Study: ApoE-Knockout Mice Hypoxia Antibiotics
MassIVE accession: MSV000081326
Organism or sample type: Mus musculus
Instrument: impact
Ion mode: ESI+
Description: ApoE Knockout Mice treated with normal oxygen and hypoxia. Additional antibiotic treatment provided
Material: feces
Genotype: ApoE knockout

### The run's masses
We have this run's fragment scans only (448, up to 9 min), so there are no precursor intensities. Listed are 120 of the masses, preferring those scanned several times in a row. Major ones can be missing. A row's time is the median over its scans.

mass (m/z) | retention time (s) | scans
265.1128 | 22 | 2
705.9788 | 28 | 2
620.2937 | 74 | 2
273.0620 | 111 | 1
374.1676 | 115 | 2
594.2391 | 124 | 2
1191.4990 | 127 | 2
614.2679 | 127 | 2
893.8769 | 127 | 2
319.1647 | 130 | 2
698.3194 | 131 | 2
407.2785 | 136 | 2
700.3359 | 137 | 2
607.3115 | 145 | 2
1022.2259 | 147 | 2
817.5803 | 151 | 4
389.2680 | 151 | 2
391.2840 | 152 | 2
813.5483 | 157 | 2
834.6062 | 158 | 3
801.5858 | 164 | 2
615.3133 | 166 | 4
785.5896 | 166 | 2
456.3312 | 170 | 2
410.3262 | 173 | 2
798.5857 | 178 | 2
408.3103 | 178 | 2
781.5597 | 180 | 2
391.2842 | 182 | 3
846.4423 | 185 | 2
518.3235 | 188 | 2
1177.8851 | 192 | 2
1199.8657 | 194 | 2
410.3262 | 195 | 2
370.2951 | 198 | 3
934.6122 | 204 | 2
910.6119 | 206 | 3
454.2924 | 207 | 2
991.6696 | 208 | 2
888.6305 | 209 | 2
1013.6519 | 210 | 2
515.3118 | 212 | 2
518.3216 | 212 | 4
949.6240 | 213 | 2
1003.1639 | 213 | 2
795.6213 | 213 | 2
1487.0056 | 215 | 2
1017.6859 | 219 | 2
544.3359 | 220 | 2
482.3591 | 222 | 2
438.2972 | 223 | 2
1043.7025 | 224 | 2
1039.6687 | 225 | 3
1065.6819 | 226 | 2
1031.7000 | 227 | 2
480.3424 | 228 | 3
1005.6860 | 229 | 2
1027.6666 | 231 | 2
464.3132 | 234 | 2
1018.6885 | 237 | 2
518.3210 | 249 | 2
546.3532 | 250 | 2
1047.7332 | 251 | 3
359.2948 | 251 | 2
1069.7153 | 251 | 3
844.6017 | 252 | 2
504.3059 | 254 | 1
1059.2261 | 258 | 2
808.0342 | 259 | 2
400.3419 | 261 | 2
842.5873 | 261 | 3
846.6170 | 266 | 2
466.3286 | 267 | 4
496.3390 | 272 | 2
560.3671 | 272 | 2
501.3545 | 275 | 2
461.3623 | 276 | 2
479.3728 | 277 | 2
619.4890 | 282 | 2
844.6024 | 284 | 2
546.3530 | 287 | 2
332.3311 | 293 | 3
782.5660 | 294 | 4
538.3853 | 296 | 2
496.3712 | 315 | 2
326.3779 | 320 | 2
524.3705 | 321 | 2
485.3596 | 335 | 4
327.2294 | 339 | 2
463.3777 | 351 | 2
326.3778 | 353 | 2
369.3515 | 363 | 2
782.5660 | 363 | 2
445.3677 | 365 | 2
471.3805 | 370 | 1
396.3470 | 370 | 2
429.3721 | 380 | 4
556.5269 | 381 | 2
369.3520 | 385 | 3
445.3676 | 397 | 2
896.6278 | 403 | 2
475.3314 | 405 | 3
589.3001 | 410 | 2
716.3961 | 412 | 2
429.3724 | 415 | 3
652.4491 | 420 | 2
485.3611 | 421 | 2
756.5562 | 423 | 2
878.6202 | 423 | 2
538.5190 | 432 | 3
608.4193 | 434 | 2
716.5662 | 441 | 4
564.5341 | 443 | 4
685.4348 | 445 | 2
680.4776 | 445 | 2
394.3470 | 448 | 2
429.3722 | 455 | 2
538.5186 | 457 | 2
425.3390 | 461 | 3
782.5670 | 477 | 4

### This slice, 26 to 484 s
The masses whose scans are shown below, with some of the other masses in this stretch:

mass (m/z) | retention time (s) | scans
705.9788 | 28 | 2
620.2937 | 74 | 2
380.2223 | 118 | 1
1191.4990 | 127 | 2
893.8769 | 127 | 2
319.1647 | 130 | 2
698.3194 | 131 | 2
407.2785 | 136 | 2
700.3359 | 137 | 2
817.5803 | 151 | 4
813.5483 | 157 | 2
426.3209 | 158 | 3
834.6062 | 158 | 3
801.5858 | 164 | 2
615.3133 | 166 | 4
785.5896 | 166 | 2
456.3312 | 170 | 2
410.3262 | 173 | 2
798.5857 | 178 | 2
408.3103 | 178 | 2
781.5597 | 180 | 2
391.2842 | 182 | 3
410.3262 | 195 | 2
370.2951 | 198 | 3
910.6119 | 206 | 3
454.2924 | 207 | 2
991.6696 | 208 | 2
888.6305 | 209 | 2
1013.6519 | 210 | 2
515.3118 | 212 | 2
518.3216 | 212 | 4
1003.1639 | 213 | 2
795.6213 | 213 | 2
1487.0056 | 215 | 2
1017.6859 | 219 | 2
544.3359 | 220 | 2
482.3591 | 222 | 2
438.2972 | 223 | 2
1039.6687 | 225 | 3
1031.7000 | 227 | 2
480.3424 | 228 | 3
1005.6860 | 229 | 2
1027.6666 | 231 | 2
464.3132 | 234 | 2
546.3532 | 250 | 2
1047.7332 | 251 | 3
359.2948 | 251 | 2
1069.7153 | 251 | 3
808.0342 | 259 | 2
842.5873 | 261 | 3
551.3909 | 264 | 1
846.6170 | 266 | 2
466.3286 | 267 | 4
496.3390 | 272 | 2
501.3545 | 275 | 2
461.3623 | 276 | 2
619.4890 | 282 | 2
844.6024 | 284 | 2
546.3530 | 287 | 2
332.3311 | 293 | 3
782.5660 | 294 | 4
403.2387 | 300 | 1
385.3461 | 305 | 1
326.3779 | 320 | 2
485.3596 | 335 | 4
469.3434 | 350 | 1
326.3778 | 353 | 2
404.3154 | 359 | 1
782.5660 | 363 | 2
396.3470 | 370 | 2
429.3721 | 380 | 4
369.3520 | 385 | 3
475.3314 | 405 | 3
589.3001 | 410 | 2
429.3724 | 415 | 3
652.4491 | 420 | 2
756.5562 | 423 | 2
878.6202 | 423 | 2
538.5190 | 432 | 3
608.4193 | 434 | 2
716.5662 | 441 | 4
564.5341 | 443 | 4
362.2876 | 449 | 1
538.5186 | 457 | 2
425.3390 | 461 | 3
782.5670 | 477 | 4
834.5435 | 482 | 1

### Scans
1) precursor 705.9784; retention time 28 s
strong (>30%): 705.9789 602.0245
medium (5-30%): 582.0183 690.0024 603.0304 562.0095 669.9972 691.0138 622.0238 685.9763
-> Ion C19H22FKNO20S2+; neutral C19H22FNO20S2, RDBE 9; structure open.
Peak assignments:
- 622.0238 C18H21FNO18S2+ (CHKO2 lost)
- 685.9763 C19H21KNO20S2+ (HF lost)
- 705.9789 C19H22FKNO20S2+ precursor

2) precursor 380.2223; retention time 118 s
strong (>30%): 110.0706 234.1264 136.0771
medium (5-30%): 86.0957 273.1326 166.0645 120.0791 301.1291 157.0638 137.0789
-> Fragments with one fitting formula: 136.0771 C8H10NO+, 86.0957 C5H12N+. Commonly read as 136.0771 (tyrosine immonium), 86.0957 (leucine or isoleucine immonium), though other structures fit. Formula: undetermined. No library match.

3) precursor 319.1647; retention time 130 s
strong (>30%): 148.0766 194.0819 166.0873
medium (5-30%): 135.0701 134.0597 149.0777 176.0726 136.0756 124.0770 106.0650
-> C17H23N2O4+; most likely C17H22N2O4 as [M+H]+. No structure assigned.
Peak assignments:
- 106.0650 C7H8N+
- 124.0770 C7H10NO+
- 134.0597 C8H8NO+
- 136.0756 C8H10NO+
- 148.0766 C9H10NO+
- 166.0873 C9H12NO2+
- 194.0819 C10H12NO3+

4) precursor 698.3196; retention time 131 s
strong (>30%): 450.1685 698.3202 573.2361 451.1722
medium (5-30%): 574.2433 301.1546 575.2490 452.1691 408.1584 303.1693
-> C35H48N5O8S+; most likely C35H47N5O8S as [M+H]+. No structure assigned.
Structure candidates for C35H47N5O8S [M+H]+, most likely first:
- 0.15 C=CC1=C(C)C(Cc2[nH]c(Cc3[nH]c(CC4NC(=O)C(CC)=C4C)c(C)c3CCC(=O)O)c(CCC(=O)NCCS(=O)(=O)O)c2C)NC1=O (in silico)
- 0.85 something else
Peak assignments:
- 452.1691 C25H26NO7+
- 698.3202 C35H48N5O8S+ precursor

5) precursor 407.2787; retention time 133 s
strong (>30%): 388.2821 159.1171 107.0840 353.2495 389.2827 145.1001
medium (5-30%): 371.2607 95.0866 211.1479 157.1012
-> Composition C24H39O5+; not identified further.

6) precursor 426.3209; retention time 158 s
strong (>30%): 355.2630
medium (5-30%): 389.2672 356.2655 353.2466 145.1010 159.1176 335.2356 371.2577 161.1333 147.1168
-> [M+NH4]+ of C24H40O5. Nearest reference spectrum cholic acid, CC(CCC(=O)O)C1CCC2C3C(O)CC4CC(O)CCC4(C)C3CC(O)C12C; the fit is partial, so an isomer is as likely. Compound class: Lipids and lipid-like molecules > Steroids and steroid derivatives.
Peak assignments:
- 145.1010 C11H13+
- 147.1168 C11H15+
- 159.1176 C12H15+
- 161.1333 C12H17+
- 355.2630 C24H35O2+

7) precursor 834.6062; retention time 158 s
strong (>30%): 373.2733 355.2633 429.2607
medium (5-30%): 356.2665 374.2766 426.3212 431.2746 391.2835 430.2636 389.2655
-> Appears at about the same time as scan 6, and together they fit one molecule, C24H40O5, as [M+NH4]+ there and [2M+NH4]+ here. The ion is then C48H84NO10+.
Peak assignments:
- 355.2633 C24H35O2+
- 373.2733 C24H37O3+
- 391.2835 C24H39O4+
- 426.3212 C24H44NO5+
- 429.2607 C33H33+
- 431.2746 C33H35+

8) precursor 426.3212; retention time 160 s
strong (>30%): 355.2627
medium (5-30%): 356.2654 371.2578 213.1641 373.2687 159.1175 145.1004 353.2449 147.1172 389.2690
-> C24H40O5, [M+NH4]+: cholic acid or an isomer (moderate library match). CC(CCC(=O)O)C1CCC2C3C(O)CC4CC(O)CCC4(C)C3CC(O)C12C. (Lipids and lipid-like molecules / Steroids and steroid derivatives).
Peak assignments:
- 145.1004 C11H13+
- 147.1172 C11H15+
- 159.1175 C12H15+
- 213.1641 C16H21+
- 355.2627 C24H35O2+

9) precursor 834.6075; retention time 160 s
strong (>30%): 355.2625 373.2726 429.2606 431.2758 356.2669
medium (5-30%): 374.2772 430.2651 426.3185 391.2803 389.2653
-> Elutes with scan 6, and the two masses fit one molecule, C24H40O5, as [M+NH4]+ there and [2M+NH4]+ here. That would make the ion C48H84NO10+.
Peak assignments:
- 355.2625 C24H35O2+
- 373.2726 C24H37O3+
- 426.3185 C31H40N+
- 429.2606 C33H33+
- 431.2758 C33H35+

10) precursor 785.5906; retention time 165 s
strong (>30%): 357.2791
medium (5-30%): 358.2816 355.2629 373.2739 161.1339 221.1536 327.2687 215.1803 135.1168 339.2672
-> Composition C48H81O8+; not identified further. Likely class: Steroids and steroid derivatives.
Peak assignments:
- 135.1168 C10H15+
- 161.1339 C12H17+
- 215.1803 C16H23+
- 221.1536 C14H21O2+
- 327.2687 C23H35O+
- 339.2672 C24H35O+
- 355.2629 C24H35O2+
- 357.2791 C24H37O2+
- 373.2739 C24H37O3+

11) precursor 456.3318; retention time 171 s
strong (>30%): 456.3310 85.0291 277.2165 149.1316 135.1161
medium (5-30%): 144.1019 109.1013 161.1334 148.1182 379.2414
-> Fragments are those of a acylcarnitine. Mass fits CAR 18:2;O2, C25H45NO6, as [M+H]+.
Peak assignments:
- 85.0291 C4H5O2+
- 109.1013 C8H13+
- 135.1161 C10H15+
- 144.1019 C7H14NO2+
- 149.1316 C11H17+
- 161.1334 C12H17+
- 277.2165 C18H29O2+
- 456.3310 C25H46NO6+ precursor

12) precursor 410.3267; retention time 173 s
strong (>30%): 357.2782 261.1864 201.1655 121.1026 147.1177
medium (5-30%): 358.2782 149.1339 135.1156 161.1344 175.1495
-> Formula C24H40O4, ion [M+NH4]+. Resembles ChenoDeoxyCholic acid (CC(CCC(=O)O)C1CCC2C3C(O)CC4CC(O)CCC4(C)C3CCC12C) but not peak for peak; possibly an isomer. The spectrum does not separate it from Deoxycholic acid (CC(CCC(=O)O)C1CCC2C3CCC4CC(O)CCC4(C)C3CC(O)C12C). Belongs to Steroids and steroid derivatives.
Peak assignments:
- 121.1026 C9H13+
- 147.1177 C11H15+
- 149.1339 C11H17+
- 175.1495 C13H19+
- 201.1655 C15H21+
- 357.2782 C24H37O2+ (2 H2O + NH3 lost)

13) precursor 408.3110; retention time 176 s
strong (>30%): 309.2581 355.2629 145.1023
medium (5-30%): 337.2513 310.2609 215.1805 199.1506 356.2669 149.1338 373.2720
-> C24H38O4, [M+NH4]+: 12-Ketolithocholic acid or an isomer (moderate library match). CC(CCC(=O)O)C1CCC2C3CCC4CC(O)CCC4(C)C3CC(=O)C12C. Belongs to Lipids and lipid-like molecules > Steroids and steroid derivatives.
Peak assignments:
- 145.1023 C11H13+
- 149.1338 C11H17+
- 215.1805 C16H23+
- 309.2581 C23H33+
- 337.2513 C24H33O+
- 355.2629 C24H35O2+ (2 H2O + NH3 lost)
- 373.2720 C24H37O3+ (H2O + NH3 lost)

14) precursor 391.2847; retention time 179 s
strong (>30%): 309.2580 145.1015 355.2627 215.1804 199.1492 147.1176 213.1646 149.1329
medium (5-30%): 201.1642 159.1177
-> Elutes with scan 13, and the two masses fit one molecule, C24H38O4, as [M+NH4]+ there and [M+H]+ here. [M+H]+, C24H38O4, CC(CCC(=O)O)C1CCC2C3CCC4CC(O)CCC4(C)C3CC(=O)C12C, 12-Ketolithocholic acid [level 2] Isomers are not excluded. (Lipids and lipid-like molecules / Steroids and steroid derivatives).
Peak assignments:
- 145.1015 C11H13+
- 147.1176 C11H15+
- 149.1329 C11H17+
- 159.1177 C12H15+
- 199.1492 C15H19+
- 201.1642 C15H21+
- 213.1646 C16H21+
- 215.1804 C16H23+
- 309.2580 C23H33+
- 355.2627 C24H35O2+ (2 H2O lost)

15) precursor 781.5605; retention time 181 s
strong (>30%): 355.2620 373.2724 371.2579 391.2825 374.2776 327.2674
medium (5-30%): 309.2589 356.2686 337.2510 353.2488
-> Comes out with scan 14, and together they fit one molecule, C24H38O4, as [M+H]+ there and [2M+H]+ here. The ion is then C48H77O8+.
Peak assignments:
- 309.2589 C23H33+
- 327.2674 C23H35O+
- 337.2510 C24H33O+
- 353.2488 C24H33O2+
- 355.2620 C24H35O2+
- 371.2579 C24H35O3+
- 373.2724 C24H37O3+
- 391.2825 C24H39O4+

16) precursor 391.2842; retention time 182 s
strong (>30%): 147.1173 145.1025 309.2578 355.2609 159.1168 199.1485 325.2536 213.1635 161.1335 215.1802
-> Comes out with scan 13, and the two masses fit one molecule, C24H38O4, as [M+NH4]+ there and [M+H]+ here. Formula C24H38O4, ion [M+H]+. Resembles 12-Ketolithocholic acid (CC(CCC(=O)O)C1CCC2C3CCC4CC(O)CCC4(C)C3CC(=O)C12C) but not peak for peak; possibly an isomer. Belongs to Lipids and lipid-like molecules > Steroids and steroid derivatives.
Peak assignments:
- 145.1025 C11H13+
- 147.1173 C11H15+
- 159.1168 C12H15+
- 161.1335 C12H17+
- 199.1485 C15H19+
- 213.1635 C16H21+
- 215.1802 C16H23+
- 309.2578 C23H33+
- 355.2609 C24H35O2+ (2 H2O lost)

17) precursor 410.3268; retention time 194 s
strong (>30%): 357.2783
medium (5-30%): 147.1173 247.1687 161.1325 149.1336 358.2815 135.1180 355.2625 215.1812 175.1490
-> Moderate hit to Deoxycholic acid, OC1CCC2(C)C(CCC3C2CC(O)C2(C)C(C(C)CCC(=O)O)CCC32)C1; C24H40O4 as [M+NH4]+. The formula is firmer than the structure. Alternative with the same formula: ChenoDeoxyCholic acid (CC(CCC(=O)O)C1CCC2C3C(O)CC4CC(O)CCC4(C)C3CCC12C). Belongs to Lipids and lipid-like molecules / Steroids and steroid derivatives.
Peak assignments:
- 135.1180 C10H15+
- 147.1173 C11H15+
- 149.1336 C11H17+
- 161.1325 C12H17+
- 175.1490 C13H19+
- 215.1812 C16H23+
- 357.2783 C24H37O2+ (2 H2O + NH3 lost)

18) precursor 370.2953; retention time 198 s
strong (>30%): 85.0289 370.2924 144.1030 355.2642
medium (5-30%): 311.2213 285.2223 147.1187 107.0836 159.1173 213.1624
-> acylcarnitine; CAR 14:1; C21H39NO4; [M+H]+. Double-bond position and branching are not determined.
Peak assignments:
- 85.0289 C4H5O2+
- 144.1030 C7H14NO2+
- 159.1173 C12H15+
- 285.2223 C20H29O+
- 311.2213 C18H31O4+ (C3H9N lost)
- 370.2924 C21H40NO4+ precursor

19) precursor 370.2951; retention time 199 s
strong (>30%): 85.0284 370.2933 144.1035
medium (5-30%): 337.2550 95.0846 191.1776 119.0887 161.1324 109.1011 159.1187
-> CAR 14:1, C21H39NO4, [M+H]+; acylcarnitine by its class-specific fragments. Double-bond position and branching are not determined.
Peak assignments:
- 85.0284 C4H5O2+
- 95.0846 C7H11+
- 109.1011 C8H13+
- 144.1035 C7H14NO2+
- 161.1324 C12H17+
- 370.2933 C21H40NO4+ precursor

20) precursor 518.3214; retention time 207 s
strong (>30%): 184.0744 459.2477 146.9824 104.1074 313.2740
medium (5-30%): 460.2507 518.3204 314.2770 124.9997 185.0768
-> Composition C24H50NNaO7P+; not identified further. Likely class: Glycerophospholipids.
Peak assignments:
- 104.1074 C5H14NO+
- 146.9824 C2H5NaO4P+
- 313.2740 C19H37O3+
- 459.2477 C21H41NaO7P+ (C3H9N lost)
- 518.3204 C24H50NNaO7P+ precursor

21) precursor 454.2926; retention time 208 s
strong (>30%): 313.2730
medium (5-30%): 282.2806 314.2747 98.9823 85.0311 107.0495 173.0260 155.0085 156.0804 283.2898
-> Fragments are those of a lysophosphatidylethanolamine. Mass fits LPE 16:0, C21H44NO7P, as [M+H]+. The spectrum gives chain length, not branching or attachment site.
Peak assignments:
- 107.0495 C7H7O+
- 156.0804 C11H10N+
- 282.2806 C18H36NO+
- 313.2730 C19H37O3+

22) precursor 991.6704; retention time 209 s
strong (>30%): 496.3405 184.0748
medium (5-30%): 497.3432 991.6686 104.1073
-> Composition C48H101N2O14P2+; not identified further. Likely class: Glycerophospholipids.
Peak assignments:
- 104.1073 C5H14NO+
- 991.6686 C48H101N2O14P2+ precursor

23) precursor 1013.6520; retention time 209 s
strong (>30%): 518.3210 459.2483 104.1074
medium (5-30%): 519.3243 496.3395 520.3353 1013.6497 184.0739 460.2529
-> Composition C48H100N2NaO14P2+; not identified further. Likely class: Glycerophospholipids.
Peak assignments:
- 104.1074 C5H14NO+
- 1013.6497 C48H100N2NaO14P2+ precursor

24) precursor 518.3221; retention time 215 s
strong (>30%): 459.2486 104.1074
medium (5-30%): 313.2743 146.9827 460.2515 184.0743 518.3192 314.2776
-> Level 3: C24H50NO7P | [M+Na]+ | LPC 16:0 or isomer. The spectrum gives chain length, not branching or attachment site. (lysophosphatidylcholine).
Peak assignments:
- 104.1074 C5H14NO+
- 146.9827 C2H5NaO4P+
- 313.2743 C19H37O3+
- 459.2486 C21H41NaO7P+ (C3H9N lost)
- 518.3192 C24H50NNaO7P+ precursor

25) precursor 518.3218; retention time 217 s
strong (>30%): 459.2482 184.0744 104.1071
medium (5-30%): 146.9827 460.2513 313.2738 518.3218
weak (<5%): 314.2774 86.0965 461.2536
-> Tentative: LPC 16:0 (C24H50NO7P, [M+Na]+). (lysophosphatidylcholine).
Peak assignments:
- 86.0965 C5H12N+
- 104.1071 C5H14NO+
- 146.9827 C2H5NaO4P+
- 313.2738 C19H37O3+
- 459.2482 C21H41NaO7P+ (C3H9N lost)
- 518.3218 C24H50NNaO7P+ precursor

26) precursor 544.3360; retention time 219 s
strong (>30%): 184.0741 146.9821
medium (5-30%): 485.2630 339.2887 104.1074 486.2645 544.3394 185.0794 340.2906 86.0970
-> Composition C26H52NNaO7P+; not identified further. Likely class: Glycerophospholipids.
Peak assignments:
- 86.0970 C5H12N+
- 104.1074 C5H14NO+
- 146.9821 C2H5NaO4P+
- 485.2630 C23H43NaO7P+ (C3H9N lost)
- 544.3394 C26H52NNaO7P+ precursor

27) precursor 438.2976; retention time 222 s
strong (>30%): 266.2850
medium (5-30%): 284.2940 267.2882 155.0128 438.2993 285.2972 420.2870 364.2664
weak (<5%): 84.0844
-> Tentative: LPE O-16:1 (C21H44NO6P, [M+H]+). The chain is known only by its carbons and double bonds. Class: ether lysophosphatidylethanolamine.
Peak assignments:
- 266.2850 C18H36N+
- 284.2940 C18H38NO+
- 438.2993 C21H45NO6P+ precursor

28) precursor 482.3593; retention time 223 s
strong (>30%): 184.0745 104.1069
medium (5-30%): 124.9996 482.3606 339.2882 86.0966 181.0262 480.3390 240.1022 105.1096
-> C24H52NO6P, [M+H]+: LPC O-16:0 or an isomer (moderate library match). Class: ether lysophosphatidylcholine.
Peak assignments:
- 86.0966 C5H12N+
- 104.1069 C5H14NO+
- 124.9996 C2H6O4P+
- 482.3606 C24H53NO6P+ precursor

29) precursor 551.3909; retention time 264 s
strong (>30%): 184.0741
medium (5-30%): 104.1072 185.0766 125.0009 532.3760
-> C28H57NO7P+; most likely C28H56NO7P as [M+H]+. No structure assigned. The selected precursor is its M+1 isotope peak.

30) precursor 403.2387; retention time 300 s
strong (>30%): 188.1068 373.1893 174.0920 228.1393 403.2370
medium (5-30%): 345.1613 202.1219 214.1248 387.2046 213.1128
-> Formula: undetermined. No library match.

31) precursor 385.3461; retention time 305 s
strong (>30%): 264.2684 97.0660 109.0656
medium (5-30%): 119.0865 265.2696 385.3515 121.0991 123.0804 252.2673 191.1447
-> Composition C27H45O+; not identified further. Likely class: Steroids and steroid derivatives.
Peak assignments:
- 97.0660 C6H9O+
- 109.0656 C7H9O+
- 119.0865 C9H11+
- 123.0804 C8H11O+
- 191.1447 C13H19O+
- 385.3515 C27H45O+ precursor

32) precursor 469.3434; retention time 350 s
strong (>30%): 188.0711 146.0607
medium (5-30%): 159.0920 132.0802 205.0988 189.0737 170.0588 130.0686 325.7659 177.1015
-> C29H45N2O3+; most likely C29H44N2O3 as [M+H]+. No structure assigned. Likely class: Carboxylic acids and derivatives.
Peak assignments:
- 132.0802 C9H10N+
- 146.0607 C9H8NO+
- 159.0920 C10H11N2+
- 177.1015 C10H13N2O+
- 188.0711 C11H10NO2+
- 205.0988 C11H13N2O2+

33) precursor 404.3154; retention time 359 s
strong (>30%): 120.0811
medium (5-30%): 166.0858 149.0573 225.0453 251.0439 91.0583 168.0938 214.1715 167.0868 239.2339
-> [M+H]+ of C25H41NO3. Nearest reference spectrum Phe-C16:0, CCCCCCCCCCCCCCCC(=O)NC(Cc1ccccc1)C(=O)O; the fit is partial, so an isomer is as likely. The spectrum does not separate it from FA 16:0 amide of phenylalanine.
Peak assignments:
- 120.0811 C8H10N+
- 166.0858 C9H12NO2+

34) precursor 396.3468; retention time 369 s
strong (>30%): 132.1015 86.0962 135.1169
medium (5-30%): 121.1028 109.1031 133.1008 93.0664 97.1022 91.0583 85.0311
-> Tentative: FA 18:1 amide of leucine (C24H45NO3, [M+H]+). (N-acyl amide).
Peak assignments:
- 86.0962 C5H12N+
- 97.1022 C7H13+
- 121.1028 C9H13+
- 132.1015 C6H14NO2+
- 133.1008 C10H13+
- 135.1169 C10H15+

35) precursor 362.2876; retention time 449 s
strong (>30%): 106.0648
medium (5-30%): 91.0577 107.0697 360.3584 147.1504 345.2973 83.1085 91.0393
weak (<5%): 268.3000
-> Fragments with one fitting formula: 147.1504 C7H19N2O+, 91.0393 C3H7O3+. Tentative formulas, best first: C19H40NO5+ 0.26. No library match.

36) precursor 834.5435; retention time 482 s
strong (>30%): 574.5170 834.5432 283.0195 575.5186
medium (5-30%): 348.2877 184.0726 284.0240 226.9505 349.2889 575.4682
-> Formula: undetermined. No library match.

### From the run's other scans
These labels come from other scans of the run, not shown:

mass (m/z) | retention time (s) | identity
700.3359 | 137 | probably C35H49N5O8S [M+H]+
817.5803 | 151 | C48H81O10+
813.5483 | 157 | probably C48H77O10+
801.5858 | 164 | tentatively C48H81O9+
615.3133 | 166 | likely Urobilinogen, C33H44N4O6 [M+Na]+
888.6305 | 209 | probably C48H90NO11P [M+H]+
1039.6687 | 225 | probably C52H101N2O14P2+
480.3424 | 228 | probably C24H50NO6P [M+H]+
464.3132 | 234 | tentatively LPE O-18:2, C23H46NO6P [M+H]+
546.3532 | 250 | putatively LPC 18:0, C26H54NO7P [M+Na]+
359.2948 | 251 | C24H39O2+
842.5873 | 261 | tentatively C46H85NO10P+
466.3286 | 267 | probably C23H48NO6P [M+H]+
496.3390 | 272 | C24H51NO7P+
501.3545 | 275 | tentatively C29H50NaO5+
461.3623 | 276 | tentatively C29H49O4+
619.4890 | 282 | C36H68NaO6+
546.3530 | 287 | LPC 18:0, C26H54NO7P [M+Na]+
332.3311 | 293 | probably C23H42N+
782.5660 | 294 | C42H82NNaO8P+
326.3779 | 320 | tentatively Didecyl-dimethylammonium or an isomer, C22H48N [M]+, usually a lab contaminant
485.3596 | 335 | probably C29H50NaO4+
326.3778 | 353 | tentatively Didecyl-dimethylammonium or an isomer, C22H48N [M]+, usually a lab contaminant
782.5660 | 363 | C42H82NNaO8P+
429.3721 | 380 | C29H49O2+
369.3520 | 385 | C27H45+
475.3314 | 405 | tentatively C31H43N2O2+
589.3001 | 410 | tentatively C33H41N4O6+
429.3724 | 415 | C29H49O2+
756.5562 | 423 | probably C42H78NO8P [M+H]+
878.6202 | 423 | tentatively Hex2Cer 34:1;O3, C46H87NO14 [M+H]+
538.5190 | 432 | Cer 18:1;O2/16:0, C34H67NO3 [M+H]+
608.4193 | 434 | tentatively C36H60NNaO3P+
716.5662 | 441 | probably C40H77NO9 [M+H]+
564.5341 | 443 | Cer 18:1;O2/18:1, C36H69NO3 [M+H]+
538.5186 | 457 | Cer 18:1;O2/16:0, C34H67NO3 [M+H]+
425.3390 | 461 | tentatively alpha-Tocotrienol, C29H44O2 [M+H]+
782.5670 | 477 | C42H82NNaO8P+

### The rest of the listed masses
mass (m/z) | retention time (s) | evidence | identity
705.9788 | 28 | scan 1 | C19H22FKNO20S2+
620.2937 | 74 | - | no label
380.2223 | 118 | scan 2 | no label
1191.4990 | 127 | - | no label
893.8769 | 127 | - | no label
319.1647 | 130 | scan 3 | probably C17H22N2O4 [M+H]+
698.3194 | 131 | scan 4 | probably C35H47N5O8S [M+H]+
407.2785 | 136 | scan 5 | probably C24H39O5+
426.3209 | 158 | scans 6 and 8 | tentatively cholic acid or an isomer, C24H40O5 [M+NH4]+
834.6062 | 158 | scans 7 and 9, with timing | probably [2M+NH4]+ of the molecule that gives 426.3209 (tentatively cholic acid or an isomer)
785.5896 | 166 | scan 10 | C48H81O8+
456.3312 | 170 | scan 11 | CAR 18:2;O2, C25H45NO6 [M+H]+
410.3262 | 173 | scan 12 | tentatively ChenoDeoxyCholic acid or an isomer, C24H40O4 [M+NH4]+
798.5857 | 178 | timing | probably [2M+NH4]+ of the molecule that gives 391.2842 (putatively 12-Ketolithocholic acid)
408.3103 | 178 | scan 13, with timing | probably [M+NH4]+ of the molecule that gives 391.2842 (putatively 12-Ketolithocholic acid)
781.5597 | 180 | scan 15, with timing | probably [2M+H]+ of the molecule that gives 391.2842 (putatively 12-Ketolithocholic acid)
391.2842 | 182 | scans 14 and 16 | putatively 12-Ketolithocholic acid, C24H38O4 [M+H]+
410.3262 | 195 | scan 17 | tentatively Deoxycholic acid or an isomer, C24H40O4 [M+NH4]+
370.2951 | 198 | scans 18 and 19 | CAR 14:1, C21H39NO4 [M+H]+
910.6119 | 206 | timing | probably [M+Na]+ of the molecule that gives 888.6305 (C48H90NO11P)
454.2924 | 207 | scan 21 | LPE 16:0, C21H44NO7P [M+H]+
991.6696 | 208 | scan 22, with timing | probably [2M+H]+ of the molecule that gives 518.3216 (tentatively LPC 16:0 or an isomer)
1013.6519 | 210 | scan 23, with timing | probably [2M+Na]+ of the molecule that gives 518.3216 (tentatively LPC 16:0 or an isomer)
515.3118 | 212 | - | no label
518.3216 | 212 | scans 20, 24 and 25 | tentatively LPC 16:0 or an isomer, C24H50NO7P [M+Na]+
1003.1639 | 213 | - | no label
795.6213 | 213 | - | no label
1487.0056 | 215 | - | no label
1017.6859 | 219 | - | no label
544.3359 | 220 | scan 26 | C26H52NNaO7P+
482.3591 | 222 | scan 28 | tentatively LPC O-16:0 or an isomer, C24H52NO6P [M+H]+
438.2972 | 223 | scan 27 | tentatively LPE O-16:1 or an isomer, C21H44NO6P [M+H]+
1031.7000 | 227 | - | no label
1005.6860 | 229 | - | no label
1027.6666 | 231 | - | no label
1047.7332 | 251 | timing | probably [2M+H]+ of the molecule that gives 546.3532 (putatively LPC 18:0)
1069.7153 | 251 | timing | probably [2M+Na]+ of the molecule that gives 546.3532 (putatively LPC 18:0)
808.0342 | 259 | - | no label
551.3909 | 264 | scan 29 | perhaps an isotope peak of C28H57NO7P+
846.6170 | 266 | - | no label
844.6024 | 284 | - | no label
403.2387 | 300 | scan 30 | no label
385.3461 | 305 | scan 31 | C27H45O+
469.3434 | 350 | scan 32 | probably C29H44N2O3 [M+H]+
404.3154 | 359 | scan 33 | tentatively Phe-C16:0 or an isomer, C25H41NO3 [M+H]+
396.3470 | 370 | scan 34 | tentatively FA 18:1 amide of leucine or an isomer, C24H45NO3 [M+H]+
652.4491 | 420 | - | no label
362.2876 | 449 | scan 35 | no label
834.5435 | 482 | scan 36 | no label

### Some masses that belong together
- At 158 s, 2 masses probably come from one molecule, tentatively cholic acid or an isomer (C24H40O5): 426.3209 [M+NH4]+ and 834.6062 [2M+NH4]+.
- At 182 s, 4 masses probably come from one molecule, putatively 12-Ketolithocholic acid (C24H38O4): 391.2842 [M+H]+, 408.3103 [M+NH4]+, 781.5597 [2M+H]+ and 798.5857 [2M+NH4]+.
- At 209 s, 2 masses probably come from one molecule, C48H90NO11P: 888.6305 [M+H]+ and 910.6119 [M+Na]+.
- At 212 s, 3 masses probably come from one molecule, tentatively LPC 16:0 or an isomer (C24H50NO7P): 518.3216 [M+Na]+, 991.6696 [2M+H]+ and 1013.6519 [2M+Na]+.
- At 250 s, 3 masses probably come from one molecule, putatively LPC 18:0 (C26H54NO7P): 546.3532 [M+Na]+, 1047.7332 [2M+H]+ and 1069.7153 [2M+Na]+.